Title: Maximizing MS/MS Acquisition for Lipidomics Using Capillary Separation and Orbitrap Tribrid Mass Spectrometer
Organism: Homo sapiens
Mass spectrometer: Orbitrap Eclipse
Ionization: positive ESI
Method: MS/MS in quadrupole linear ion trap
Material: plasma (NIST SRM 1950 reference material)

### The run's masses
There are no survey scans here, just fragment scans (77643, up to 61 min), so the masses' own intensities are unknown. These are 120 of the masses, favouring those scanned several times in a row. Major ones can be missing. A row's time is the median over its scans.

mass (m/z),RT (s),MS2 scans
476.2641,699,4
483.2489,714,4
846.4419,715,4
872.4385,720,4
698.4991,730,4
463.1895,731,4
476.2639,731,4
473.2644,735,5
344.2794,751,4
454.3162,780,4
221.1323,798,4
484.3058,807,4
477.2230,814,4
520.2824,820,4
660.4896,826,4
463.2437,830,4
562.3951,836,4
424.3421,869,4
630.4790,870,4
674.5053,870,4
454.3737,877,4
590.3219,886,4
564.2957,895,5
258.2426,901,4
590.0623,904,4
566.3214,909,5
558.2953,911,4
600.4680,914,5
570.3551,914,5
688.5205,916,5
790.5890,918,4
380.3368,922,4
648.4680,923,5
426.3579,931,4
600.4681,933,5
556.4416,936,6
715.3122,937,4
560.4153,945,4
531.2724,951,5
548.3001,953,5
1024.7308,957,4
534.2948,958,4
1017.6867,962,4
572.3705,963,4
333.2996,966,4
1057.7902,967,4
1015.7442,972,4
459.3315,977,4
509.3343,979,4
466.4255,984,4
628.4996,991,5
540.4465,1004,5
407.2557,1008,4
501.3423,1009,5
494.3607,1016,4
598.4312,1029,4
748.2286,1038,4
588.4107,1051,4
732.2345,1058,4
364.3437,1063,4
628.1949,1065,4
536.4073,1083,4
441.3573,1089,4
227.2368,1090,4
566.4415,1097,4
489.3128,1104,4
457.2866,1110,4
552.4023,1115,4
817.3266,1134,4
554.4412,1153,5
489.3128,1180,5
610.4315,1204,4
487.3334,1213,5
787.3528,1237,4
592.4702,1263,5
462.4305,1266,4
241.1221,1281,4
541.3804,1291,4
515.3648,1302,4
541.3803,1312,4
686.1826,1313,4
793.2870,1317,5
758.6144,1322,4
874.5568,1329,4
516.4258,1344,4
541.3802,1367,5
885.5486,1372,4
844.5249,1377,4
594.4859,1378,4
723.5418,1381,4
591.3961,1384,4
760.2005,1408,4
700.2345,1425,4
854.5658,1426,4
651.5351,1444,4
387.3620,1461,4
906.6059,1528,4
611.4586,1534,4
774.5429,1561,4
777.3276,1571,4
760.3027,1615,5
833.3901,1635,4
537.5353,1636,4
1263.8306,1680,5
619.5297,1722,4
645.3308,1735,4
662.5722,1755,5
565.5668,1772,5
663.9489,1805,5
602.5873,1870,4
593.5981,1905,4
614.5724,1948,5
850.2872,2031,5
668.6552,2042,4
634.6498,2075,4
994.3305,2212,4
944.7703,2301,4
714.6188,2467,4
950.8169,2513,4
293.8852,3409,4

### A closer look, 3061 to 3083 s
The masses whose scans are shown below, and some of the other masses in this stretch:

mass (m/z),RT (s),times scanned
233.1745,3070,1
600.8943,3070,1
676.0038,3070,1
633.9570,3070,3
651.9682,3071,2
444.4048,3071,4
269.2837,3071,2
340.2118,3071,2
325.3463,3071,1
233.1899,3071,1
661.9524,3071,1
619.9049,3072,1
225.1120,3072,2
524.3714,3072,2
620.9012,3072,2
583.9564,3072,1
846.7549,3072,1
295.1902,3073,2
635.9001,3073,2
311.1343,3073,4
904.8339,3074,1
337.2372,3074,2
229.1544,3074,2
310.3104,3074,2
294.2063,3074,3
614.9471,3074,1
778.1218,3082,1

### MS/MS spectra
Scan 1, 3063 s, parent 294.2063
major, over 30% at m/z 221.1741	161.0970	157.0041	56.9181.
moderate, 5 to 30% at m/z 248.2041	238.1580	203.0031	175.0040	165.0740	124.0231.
Ion formula probably C17H28NO3+. Much of the strong signal is not assigned to this ion.

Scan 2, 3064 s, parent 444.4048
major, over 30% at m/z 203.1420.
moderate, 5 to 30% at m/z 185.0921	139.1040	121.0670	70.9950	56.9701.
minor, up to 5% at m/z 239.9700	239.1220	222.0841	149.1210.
Ion formula probably C26H54NO4+. This ion alone may not settle the call. (p = 0.83).
Annotated peaks: 203.1420 = C14H19O+

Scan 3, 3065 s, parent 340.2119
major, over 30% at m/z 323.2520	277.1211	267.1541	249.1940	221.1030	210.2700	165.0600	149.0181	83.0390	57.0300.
Ion formula probably C18H30NO5+. Much of the strong signal is not assigned to this ion.

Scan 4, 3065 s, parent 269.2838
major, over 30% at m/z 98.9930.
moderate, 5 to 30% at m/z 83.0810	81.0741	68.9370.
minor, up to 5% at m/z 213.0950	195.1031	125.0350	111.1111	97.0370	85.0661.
Ion formula probably C18H37O+. Much of the strong signal is not assigned to this ion.

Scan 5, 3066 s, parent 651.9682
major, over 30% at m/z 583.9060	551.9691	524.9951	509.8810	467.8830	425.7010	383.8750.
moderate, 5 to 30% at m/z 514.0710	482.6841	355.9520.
Likely inorganic or metal-containing ion. (p = 0.65)

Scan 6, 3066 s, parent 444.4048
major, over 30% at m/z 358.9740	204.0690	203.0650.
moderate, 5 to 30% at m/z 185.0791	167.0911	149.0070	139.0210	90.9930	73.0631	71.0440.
Ion formula probably C26H54NO4+. Much of the strong signal is not assigned to this ion.

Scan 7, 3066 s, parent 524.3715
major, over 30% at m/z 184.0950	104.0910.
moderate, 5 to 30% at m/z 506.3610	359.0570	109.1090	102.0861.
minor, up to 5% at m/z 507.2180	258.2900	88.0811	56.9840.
Ion formula probably C26H55NO7P+.

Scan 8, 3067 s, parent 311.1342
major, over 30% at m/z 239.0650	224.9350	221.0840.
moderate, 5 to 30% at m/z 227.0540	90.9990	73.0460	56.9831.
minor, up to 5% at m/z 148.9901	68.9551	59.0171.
Likely siloxane background ion. A better scan would help confirm this. (p = 0.93)

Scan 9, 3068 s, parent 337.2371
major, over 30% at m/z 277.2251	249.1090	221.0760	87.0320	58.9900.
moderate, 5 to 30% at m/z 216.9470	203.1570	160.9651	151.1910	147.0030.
Ion formula probably C20H33O4+. Much of the strong signal is not assigned to this ion.

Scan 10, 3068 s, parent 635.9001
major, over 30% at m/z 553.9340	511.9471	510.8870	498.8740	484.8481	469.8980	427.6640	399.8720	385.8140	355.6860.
Likely inorganic or metal-containing ion. (p = 0.65)

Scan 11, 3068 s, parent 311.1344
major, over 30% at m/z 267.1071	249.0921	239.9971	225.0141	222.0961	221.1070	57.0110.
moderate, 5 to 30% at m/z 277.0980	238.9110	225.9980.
Likely siloxane background ion. A better scan would help confirm this. (p = 0.93)

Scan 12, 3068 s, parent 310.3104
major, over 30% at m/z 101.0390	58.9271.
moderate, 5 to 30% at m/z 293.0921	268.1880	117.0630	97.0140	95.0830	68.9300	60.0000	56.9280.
Ion formula probably C20H40NO+. Much of the strong signal is not assigned to this ion.

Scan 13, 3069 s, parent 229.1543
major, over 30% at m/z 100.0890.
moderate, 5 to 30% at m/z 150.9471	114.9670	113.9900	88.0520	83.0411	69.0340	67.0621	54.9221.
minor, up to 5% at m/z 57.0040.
Ion formula probably C11H21N2O3+. A better scan would help confirm this.

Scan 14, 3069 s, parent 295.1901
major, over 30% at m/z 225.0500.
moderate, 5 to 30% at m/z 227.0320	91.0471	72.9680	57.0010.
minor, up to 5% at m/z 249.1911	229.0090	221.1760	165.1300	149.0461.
Ion formula probably C17H27O4+. This ion alone may not settle the call. Much of the strong signal is not assigned to this ion.

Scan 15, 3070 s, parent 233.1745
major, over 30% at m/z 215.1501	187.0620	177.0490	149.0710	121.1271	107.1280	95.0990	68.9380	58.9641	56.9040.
No annotation.

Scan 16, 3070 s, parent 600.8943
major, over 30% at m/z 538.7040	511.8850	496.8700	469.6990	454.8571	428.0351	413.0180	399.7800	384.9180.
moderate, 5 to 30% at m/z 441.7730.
Likely inorganic or metal-containing ion. (p = 0.65)

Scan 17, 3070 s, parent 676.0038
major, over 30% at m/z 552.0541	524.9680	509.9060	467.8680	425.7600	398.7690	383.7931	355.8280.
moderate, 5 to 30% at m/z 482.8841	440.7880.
Likely inorganic or metal-containing ion. (p = 0.65)

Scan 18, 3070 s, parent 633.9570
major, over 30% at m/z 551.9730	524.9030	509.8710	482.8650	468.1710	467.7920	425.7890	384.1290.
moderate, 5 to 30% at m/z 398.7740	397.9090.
Likely inorganic or metal-containing ion. (p = 0.65)

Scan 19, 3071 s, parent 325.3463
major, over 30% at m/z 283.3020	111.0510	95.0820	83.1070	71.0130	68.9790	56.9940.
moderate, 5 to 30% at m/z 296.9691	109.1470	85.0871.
No confident match or formula.

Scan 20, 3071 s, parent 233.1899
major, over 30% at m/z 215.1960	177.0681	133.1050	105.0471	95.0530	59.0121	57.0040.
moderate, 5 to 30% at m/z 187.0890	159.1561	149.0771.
Ion formula probably C16H25O+. Much of the strong signal is not assigned to this ion.

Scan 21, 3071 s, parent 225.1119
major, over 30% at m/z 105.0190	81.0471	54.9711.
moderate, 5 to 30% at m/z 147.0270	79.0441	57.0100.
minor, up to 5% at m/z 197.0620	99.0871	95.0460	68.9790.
Composition C12H17O4+; not identified further. A better scan would help confirm this.

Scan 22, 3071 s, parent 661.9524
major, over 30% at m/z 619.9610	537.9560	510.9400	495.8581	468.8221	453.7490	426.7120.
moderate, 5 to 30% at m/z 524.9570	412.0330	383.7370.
Likely inorganic or metal-containing ion. (p = 0.65)

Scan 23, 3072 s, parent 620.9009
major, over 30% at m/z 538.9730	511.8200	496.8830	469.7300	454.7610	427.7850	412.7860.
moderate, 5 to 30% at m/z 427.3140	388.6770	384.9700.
Likely inorganic or metal-containing ion. (p = 0.65)

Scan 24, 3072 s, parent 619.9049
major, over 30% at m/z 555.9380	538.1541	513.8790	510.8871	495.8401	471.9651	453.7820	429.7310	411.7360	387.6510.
Likely inorganic or metal-containing ion. (p = 0.65)

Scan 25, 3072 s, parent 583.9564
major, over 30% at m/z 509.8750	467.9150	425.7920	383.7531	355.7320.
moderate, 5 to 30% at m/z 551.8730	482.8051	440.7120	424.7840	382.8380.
Likely inorganic or metal-containing ion. (p = 0.65)

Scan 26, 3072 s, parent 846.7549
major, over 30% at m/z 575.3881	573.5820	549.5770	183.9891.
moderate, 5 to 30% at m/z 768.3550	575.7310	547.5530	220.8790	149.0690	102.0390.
Ion formula probably C53H100NO6+.

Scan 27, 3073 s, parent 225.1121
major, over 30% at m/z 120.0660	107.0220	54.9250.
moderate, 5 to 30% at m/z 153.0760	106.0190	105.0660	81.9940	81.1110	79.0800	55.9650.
Composition C12H17O4+; not identified further. A better scan would help confirm this. Much of the strong signal is not assigned to this ion.

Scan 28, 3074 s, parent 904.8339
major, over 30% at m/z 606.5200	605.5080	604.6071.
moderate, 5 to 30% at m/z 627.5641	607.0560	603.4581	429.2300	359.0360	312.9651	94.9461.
Ion formula probably C57H110NO6+.

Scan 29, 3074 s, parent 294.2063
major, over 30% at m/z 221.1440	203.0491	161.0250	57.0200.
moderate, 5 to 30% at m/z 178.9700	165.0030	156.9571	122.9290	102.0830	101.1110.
Ion formula probably C17H28NO3+. Much of the strong signal is not assigned to this ion.

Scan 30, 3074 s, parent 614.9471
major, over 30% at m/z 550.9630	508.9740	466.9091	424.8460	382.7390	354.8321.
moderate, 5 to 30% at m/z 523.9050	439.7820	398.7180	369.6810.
Likely inorganic or metal-containing ion. (p = 0.65)

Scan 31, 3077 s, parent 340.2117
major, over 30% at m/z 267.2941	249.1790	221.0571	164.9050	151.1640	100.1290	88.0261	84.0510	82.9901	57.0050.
Ion formula probably C18H30NO5+. A better scan would help confirm this. Much of the strong signal is not assigned to this ion.

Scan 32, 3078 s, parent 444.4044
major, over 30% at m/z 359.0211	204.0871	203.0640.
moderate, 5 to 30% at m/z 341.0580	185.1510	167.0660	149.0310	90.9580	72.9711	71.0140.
Ion formula probably C26H54NO4+. Much of the strong signal is not assigned to this ion.

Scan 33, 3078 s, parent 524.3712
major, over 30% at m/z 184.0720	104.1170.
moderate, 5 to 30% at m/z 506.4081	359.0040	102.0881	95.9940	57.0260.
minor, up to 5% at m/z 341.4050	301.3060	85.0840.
Composition C26H55NO7P+; not identified further. (p = 0.97). Class: Glycerophospholipids.
Annotated peaks: 184.0720 = C5H15NO4P+

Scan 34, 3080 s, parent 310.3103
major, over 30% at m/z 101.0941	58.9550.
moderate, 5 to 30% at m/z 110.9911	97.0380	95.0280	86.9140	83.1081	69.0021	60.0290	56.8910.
Ion formula probably C20H40NO+. Much of the strong signal is not assigned to this ion.

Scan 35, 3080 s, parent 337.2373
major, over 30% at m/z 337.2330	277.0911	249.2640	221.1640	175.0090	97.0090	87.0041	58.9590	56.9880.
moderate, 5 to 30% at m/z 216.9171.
Not annotated.

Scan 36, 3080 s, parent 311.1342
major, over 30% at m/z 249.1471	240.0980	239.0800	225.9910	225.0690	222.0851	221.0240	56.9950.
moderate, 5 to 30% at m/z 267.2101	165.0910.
Likely siloxane background ion. A better scan would help confirm this. (p = 0.93)

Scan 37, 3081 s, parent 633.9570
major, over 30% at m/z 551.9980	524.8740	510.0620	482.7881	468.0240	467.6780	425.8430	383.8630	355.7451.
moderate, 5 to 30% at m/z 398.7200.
Likely inorganic or metal-containing ion. (p = 0.65)

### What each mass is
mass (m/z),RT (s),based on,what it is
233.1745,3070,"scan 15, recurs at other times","unassigned (perhaps background, or a peak's tail)"
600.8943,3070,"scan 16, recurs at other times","probably an inorganic or metal-containing ion (perhaps background, or a peak's tail)"
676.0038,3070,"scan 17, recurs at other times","probably an inorganic or metal-containing ion (perhaps background, or a peak's tail)"
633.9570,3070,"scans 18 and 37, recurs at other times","probably an inorganic or metal-containing ion (perhaps background, or a peak's tail)"
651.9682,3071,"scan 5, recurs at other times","probably an inorganic or metal-containing ion (perhaps background, or a peak's tail)"
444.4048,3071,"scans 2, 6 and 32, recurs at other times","tentatively C26H54NO4+ (perhaps background, or a peak's tail)"
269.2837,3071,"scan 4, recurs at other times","tentatively C18H37O+ (the spectrum may be mixed) (perhaps background, or a peak's tail)"
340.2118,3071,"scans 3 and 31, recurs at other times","tentatively C18H30NO5+ (the spectrum may be mixed) (perhaps background, or a peak's tail)"
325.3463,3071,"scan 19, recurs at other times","unassigned (perhaps background, or a peak's tail)"
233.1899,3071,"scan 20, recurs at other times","tentatively C16H25O+ (the spectrum may be mixed) (perhaps background, or a peak's tail)"
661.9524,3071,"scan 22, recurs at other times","probably an inorganic or metal-containing ion (perhaps background, or a peak's tail)"
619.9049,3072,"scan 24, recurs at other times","probably an inorganic or metal-containing ion (perhaps background, or a peak's tail)"
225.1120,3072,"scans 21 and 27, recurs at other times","probably C12H17O4+ (perhaps background, or a peak's tail)"
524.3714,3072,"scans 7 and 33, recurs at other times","tentatively C26H55NO7P+ (perhaps background, or a peak's tail)"
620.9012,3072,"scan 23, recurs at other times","probably an inorganic or metal-containing ion (perhaps background, or a peak's tail)"
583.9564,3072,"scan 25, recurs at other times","probably an inorganic or metal-containing ion (perhaps background, or a peak's tail)"
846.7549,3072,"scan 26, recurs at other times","tentatively C53H100NO6+ (perhaps background, or a peak's tail)"
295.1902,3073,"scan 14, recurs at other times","tentatively C17H27O4+ (the spectrum may be mixed) (perhaps background, or a peak's tail)"
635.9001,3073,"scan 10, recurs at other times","probably an inorganic or metal-containing ion (perhaps background, or a peak's tail)"
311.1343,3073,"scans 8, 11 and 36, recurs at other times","probably a siloxane background ion (perhaps background, or a peak's tail)"
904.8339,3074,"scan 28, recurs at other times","tentatively C57H110NO6+ (perhaps background, or a peak's tail)"
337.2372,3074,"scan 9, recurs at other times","tentatively C20H33O4+ (the spectrum may be mixed) (perhaps background, or a peak's tail)"
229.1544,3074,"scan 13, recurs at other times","tentatively C11H21N2O3+ (perhaps background, or a peak's tail)"
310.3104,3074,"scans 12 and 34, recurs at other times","tentatively C20H40NO+ (the spectrum may be mixed) (perhaps background, or a peak's tail)"
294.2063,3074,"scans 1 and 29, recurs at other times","tentatively C17H28NO3+ (the spectrum may be mixed) (perhaps background, or a peak's tail)"
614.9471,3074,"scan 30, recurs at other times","probably an inorganic or metal-containing ion (perhaps background, or a peak's tail)"
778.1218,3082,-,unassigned